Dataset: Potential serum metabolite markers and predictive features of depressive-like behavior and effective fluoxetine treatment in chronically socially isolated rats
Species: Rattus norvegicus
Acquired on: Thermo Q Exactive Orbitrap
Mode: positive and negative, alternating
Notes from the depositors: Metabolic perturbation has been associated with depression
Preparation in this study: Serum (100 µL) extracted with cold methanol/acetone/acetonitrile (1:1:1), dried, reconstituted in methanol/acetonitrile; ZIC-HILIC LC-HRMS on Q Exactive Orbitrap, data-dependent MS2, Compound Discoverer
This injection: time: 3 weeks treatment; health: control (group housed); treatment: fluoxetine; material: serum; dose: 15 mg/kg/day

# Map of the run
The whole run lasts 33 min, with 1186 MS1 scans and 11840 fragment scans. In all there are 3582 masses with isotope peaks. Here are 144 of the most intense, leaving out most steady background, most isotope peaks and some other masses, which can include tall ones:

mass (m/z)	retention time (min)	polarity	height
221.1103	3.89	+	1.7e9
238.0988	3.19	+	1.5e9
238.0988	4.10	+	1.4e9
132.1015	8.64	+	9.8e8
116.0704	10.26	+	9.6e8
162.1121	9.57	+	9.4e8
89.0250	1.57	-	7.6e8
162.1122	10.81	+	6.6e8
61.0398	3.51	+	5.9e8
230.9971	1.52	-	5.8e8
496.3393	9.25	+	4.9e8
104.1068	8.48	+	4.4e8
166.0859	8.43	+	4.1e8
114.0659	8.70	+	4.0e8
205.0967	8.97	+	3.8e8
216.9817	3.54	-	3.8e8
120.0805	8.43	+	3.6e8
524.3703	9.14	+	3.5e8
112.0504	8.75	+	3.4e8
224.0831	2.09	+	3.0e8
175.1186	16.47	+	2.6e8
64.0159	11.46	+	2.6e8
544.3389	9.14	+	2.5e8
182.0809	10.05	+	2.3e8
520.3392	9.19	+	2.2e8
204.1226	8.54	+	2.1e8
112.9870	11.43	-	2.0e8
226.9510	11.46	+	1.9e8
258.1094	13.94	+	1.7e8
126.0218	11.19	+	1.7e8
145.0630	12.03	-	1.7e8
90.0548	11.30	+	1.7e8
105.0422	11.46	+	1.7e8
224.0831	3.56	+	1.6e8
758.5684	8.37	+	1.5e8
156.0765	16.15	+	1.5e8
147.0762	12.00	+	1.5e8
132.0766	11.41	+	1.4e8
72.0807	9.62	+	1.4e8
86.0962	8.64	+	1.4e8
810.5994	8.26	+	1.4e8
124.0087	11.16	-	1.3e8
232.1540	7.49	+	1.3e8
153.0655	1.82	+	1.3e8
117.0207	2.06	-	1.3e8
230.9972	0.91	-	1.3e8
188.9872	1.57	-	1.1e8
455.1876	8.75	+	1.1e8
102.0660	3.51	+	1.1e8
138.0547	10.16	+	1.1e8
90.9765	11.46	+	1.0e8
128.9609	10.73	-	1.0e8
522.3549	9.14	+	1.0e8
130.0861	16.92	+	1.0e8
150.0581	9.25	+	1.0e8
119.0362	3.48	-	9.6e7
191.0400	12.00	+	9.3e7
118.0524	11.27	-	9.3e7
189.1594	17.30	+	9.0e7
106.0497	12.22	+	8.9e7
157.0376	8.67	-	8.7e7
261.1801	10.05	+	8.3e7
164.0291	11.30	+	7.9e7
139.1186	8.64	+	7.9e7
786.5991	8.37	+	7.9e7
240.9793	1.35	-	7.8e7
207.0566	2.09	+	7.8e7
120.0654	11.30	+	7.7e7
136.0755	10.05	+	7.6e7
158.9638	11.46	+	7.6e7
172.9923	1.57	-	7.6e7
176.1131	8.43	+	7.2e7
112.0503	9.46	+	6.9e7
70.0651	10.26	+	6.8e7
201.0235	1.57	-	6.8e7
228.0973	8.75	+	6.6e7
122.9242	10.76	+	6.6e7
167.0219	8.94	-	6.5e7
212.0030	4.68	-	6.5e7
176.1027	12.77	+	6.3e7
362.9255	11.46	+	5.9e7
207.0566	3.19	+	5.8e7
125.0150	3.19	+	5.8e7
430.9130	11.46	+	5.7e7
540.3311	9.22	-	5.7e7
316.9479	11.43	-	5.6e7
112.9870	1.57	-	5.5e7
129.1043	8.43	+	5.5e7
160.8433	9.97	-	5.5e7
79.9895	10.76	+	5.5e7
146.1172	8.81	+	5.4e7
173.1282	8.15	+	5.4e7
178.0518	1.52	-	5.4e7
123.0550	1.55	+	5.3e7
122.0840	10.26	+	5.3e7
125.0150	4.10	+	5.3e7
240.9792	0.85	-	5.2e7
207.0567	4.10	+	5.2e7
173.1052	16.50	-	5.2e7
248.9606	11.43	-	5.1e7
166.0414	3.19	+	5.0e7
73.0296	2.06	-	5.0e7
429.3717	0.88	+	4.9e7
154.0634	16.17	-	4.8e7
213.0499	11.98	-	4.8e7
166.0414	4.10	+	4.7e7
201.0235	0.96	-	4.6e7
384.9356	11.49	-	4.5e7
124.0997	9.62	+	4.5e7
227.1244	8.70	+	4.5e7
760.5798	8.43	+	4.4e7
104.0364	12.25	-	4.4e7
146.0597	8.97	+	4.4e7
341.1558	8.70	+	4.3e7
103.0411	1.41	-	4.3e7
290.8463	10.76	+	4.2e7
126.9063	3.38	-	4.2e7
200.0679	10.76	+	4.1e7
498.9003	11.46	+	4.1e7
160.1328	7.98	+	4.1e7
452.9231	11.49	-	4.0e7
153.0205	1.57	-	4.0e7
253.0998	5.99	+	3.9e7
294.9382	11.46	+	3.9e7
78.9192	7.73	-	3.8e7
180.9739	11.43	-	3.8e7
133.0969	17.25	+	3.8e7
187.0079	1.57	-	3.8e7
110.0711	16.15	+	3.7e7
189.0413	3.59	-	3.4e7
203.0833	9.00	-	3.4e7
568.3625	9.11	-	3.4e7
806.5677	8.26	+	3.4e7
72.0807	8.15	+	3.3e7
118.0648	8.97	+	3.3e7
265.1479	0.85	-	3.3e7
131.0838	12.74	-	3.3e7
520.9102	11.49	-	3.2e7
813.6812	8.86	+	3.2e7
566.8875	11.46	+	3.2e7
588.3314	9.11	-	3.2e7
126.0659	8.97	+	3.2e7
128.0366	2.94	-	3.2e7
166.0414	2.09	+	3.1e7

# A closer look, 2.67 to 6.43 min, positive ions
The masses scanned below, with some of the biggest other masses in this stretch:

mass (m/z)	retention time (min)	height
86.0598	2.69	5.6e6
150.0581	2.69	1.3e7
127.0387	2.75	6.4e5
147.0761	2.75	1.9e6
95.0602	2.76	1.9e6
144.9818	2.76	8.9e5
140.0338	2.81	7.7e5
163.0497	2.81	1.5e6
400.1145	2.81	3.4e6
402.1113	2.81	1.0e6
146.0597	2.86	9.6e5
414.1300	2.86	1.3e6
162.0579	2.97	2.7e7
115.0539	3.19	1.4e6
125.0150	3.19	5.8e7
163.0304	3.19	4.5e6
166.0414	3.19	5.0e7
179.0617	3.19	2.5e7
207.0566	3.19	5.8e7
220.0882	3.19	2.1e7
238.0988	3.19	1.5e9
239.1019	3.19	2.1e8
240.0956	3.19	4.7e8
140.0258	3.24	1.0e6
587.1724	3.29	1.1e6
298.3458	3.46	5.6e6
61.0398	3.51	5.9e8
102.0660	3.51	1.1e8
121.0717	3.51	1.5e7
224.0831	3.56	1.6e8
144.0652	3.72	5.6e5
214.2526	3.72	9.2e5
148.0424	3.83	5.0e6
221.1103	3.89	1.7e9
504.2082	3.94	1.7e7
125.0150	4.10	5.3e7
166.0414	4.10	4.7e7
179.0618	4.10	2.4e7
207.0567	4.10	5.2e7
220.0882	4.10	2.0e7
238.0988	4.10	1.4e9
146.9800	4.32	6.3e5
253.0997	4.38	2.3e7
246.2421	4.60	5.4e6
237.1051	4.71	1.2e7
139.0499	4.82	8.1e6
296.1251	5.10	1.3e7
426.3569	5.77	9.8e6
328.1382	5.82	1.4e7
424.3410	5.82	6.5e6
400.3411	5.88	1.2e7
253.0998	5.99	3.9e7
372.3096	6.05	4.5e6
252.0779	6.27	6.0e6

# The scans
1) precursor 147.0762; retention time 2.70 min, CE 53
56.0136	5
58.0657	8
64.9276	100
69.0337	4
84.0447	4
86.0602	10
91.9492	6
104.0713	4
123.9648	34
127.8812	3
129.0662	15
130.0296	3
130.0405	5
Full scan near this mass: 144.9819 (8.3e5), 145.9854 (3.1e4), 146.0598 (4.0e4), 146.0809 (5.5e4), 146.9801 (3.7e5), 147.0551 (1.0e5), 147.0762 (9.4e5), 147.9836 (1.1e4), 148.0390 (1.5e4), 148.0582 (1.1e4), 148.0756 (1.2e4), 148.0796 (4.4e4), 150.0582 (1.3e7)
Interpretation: Losses from the precursor: H2O to 129.0662. Peaks explained: 129.0662 C5H9N2O2+, 86.0602 C4H8NO+, 58.0657 C3H8N+, 56.0136 C2H2NO+. The ion is C5H11N2O3+. Some main peaks are unassigned, so the spectrum may be mixed.

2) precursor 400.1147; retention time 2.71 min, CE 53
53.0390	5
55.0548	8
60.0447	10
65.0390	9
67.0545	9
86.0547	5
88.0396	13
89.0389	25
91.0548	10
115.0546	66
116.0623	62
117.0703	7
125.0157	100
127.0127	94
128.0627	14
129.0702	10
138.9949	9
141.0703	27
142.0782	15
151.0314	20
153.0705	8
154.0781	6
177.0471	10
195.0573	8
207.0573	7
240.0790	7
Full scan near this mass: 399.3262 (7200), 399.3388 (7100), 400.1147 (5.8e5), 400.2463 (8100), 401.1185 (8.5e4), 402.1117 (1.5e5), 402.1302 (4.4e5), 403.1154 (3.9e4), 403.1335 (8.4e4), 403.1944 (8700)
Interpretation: Formula: undetermined. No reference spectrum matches.

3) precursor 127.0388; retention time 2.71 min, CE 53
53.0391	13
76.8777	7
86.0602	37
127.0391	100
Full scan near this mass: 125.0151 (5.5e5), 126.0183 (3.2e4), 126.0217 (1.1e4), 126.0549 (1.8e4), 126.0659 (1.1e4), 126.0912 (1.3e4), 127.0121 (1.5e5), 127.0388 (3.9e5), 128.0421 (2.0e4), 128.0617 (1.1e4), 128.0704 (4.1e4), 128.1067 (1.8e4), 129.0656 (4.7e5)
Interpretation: Losses from the precursor: C2H2O3 to 53.0391. Ion formula probably C6H7O3+.

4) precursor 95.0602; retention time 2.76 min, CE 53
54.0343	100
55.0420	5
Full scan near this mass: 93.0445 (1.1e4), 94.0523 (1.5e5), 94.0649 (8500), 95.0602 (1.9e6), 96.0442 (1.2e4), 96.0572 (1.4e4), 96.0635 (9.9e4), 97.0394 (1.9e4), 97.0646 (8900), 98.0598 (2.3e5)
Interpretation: The ion is C5H7N2+.

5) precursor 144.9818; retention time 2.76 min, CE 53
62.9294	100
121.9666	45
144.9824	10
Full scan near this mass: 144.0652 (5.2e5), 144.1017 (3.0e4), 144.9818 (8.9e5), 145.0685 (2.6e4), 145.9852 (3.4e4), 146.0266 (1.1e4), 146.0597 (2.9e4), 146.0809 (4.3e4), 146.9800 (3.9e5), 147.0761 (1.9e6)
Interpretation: Likely inorganic or metal-containing ion.

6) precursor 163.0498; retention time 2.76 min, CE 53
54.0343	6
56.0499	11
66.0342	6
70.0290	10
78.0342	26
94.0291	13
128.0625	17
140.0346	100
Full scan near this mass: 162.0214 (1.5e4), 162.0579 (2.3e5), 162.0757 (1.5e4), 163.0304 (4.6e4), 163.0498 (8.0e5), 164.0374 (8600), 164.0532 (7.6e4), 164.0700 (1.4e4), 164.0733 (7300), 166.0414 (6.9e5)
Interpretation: Ion formula probably C8H7N2O2+. Some main peaks are unassigned, so the spectrum may be mixed.

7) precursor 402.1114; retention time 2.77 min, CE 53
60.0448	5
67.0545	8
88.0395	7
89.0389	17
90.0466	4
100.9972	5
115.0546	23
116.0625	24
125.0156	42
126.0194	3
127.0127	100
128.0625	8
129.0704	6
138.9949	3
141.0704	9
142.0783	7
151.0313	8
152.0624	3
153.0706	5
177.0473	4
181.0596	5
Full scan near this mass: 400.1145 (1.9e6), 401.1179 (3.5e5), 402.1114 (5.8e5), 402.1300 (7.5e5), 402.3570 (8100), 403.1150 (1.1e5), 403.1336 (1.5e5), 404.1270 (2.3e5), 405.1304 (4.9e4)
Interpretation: Formula: undetermined. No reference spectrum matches. The spectrum may be mixed.

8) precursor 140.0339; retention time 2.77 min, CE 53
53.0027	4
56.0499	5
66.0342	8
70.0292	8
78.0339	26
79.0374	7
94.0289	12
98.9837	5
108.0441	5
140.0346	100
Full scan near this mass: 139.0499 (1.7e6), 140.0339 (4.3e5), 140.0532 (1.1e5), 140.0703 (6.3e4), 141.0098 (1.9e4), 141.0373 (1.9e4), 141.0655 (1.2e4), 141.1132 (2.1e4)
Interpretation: Fragments: 94.0289 C5H4NO+, 78.0339 C5H4N+, 70.0292 C3H4NO+, 66.0342 C4H4N+, 56.0499 C3H6N+, 53.0027 C3HO+. The ion is C6H6NO3+.

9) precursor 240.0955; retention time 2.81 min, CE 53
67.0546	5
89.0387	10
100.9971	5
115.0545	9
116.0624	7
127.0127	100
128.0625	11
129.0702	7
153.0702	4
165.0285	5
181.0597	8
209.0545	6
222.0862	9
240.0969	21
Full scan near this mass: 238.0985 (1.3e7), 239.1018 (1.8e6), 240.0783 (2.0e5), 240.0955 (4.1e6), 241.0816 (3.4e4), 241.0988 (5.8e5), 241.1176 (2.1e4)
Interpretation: The ion is C13H17ClNO+. What was isolated is the M+2 isotope of that ion.

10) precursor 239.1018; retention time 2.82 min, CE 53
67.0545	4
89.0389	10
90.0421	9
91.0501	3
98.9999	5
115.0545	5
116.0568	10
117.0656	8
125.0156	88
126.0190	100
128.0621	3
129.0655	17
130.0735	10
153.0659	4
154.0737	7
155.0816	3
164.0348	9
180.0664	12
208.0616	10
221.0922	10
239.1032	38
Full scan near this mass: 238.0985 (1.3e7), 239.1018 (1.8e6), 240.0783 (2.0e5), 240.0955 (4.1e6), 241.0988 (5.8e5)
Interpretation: Losses from the precursor: H2O to 221.0922, CH5N to 208.0616. The ion is C13H17ClNO+. What was isolated is the M+1 isotope of that ion.

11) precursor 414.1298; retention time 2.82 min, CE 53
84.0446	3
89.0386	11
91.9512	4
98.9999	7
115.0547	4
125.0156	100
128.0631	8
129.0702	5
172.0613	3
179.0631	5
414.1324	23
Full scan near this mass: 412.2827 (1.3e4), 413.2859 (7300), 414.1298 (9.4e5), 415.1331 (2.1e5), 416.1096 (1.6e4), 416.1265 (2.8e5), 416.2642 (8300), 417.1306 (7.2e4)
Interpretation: Ranked ion formulas (unconfirmed): C18H25NO8P+ 0.60; C19H25ClNO7+ 0.17. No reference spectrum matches.

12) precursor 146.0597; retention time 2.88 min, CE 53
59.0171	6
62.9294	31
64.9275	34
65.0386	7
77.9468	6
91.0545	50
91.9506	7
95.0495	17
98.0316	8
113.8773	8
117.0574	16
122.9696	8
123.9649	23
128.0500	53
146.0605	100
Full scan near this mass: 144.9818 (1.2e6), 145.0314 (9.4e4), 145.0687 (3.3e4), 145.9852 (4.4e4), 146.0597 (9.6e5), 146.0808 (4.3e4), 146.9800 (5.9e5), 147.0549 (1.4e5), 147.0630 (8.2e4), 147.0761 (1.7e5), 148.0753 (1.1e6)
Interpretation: Losses from the precursor: H2O to 128.0500. Ion formula probably C9H8NO+. This spectrum alone may not be enough to confirm it.

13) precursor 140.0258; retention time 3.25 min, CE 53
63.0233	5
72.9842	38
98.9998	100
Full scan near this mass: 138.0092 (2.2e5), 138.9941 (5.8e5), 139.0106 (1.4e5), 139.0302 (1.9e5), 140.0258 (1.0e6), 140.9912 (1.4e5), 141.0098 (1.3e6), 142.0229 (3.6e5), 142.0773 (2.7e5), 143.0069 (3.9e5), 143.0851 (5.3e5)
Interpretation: Assigned product ions: 98.9998 C5H4Cl+, 72.9842 C3H2Cl+, 63.0233 C5H3+. Ion formula probably C7H7ClN+.

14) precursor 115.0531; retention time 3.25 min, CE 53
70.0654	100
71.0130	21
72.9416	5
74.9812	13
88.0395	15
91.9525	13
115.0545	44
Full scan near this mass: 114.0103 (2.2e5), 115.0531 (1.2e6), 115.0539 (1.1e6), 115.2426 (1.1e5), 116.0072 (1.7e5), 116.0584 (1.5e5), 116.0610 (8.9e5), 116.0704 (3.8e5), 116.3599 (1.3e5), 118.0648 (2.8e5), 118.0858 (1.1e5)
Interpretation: Formula: undetermined. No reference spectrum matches. The spectrum may be mixed.

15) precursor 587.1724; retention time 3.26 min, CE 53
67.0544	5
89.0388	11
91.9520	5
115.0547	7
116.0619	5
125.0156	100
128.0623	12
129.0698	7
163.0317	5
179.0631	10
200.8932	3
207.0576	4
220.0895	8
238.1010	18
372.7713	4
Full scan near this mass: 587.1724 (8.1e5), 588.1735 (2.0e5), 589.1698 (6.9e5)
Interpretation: Formula: undetermined. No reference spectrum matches.

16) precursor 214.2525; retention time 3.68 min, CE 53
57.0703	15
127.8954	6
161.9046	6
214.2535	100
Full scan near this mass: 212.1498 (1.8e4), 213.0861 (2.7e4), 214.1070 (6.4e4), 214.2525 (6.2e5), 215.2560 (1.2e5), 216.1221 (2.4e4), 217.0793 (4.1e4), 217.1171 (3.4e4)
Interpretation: The ion is C14H32N+.

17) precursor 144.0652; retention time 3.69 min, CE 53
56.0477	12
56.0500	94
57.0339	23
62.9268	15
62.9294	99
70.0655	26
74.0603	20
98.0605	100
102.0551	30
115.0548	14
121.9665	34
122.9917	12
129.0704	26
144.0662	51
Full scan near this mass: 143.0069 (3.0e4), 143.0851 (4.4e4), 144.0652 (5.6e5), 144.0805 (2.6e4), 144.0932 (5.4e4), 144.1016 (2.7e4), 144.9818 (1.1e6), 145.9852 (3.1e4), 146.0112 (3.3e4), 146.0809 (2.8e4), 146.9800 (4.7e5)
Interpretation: The ion is C6H10NO3+.

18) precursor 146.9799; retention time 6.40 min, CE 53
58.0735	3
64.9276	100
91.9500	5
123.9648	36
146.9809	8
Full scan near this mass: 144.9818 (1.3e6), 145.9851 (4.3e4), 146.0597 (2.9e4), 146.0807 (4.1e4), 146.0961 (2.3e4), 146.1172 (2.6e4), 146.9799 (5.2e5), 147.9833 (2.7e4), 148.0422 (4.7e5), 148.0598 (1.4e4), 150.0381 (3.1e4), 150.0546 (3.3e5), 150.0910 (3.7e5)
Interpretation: Likely inorganic or metal-containing ion.

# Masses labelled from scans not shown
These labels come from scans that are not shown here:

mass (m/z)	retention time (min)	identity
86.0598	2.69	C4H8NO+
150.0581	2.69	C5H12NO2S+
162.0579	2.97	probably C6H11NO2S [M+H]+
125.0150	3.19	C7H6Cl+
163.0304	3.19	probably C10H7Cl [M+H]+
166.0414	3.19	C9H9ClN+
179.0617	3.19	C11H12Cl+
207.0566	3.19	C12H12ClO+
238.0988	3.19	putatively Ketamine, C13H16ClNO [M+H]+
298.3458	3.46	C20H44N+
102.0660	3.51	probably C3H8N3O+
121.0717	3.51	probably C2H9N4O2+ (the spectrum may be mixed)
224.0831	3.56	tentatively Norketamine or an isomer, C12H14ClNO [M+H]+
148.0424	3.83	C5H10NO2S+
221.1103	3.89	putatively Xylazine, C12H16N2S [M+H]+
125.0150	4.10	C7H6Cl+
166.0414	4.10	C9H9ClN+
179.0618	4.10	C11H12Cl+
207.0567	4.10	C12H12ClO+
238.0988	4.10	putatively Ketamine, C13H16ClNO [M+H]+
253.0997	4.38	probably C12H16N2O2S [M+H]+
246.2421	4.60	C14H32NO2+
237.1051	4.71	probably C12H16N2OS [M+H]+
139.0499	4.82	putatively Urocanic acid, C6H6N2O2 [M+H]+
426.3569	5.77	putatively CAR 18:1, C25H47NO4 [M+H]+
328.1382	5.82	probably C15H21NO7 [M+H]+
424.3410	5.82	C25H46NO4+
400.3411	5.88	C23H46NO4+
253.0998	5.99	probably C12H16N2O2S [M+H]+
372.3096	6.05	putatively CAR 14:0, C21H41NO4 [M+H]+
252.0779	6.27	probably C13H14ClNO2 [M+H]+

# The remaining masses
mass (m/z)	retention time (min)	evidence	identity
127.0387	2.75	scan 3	tentatively C6H7O3+
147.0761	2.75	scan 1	probably C5H11N2O3+ (the spectrum may be mixed)
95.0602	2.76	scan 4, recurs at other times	C5H7N2+ (perhaps background, or a peak's tail)
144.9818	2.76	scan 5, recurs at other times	probably an inorganic or metal-containing ion (perhaps background, or a peak's tail)
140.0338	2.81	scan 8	C6H6NO3+
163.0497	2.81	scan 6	tentatively C8H7N2O2+ (the spectrum may be mixed)
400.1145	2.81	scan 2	unknown
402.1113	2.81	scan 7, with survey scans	probably an isotope peak of 400.1145
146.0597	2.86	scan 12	tentatively C9H8NO+
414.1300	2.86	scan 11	unknown
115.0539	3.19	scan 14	unknown
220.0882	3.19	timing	probably [M+H-H2O]+ of the molecule that gives 238.0988 (putatively Ketamine)
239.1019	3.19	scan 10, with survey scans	probably an isotope peak of 238.0988
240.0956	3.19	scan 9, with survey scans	probably an isotope peak of 238.0988
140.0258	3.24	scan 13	tentatively C7H7ClN+
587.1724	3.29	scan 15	unknown
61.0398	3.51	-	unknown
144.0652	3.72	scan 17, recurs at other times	C6H10NO3+ (perhaps background, or a peak's tail)
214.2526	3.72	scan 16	C14H32N+
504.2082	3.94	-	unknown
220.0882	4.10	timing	probably [M+H-H2O]+ of the molecule that gives 238.0988 (putatively Ketamine)
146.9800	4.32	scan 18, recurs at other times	probably an inorganic or metal-containing ion (perhaps background, or a peak's tail)
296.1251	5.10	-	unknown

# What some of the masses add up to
- At 3.19 min, 2 masses probably come from one molecule, putatively Ketamine (C13H16ClNO): 238.0988 [M+H]+ and 220.0882 [M+H-H2O]+.
- At 4.10 min, 2 masses probably come from one molecule, putatively Ketamine (C13H16ClNO): 238.0988 [M+H]+ and 220.0882 [M+H-H2O]+.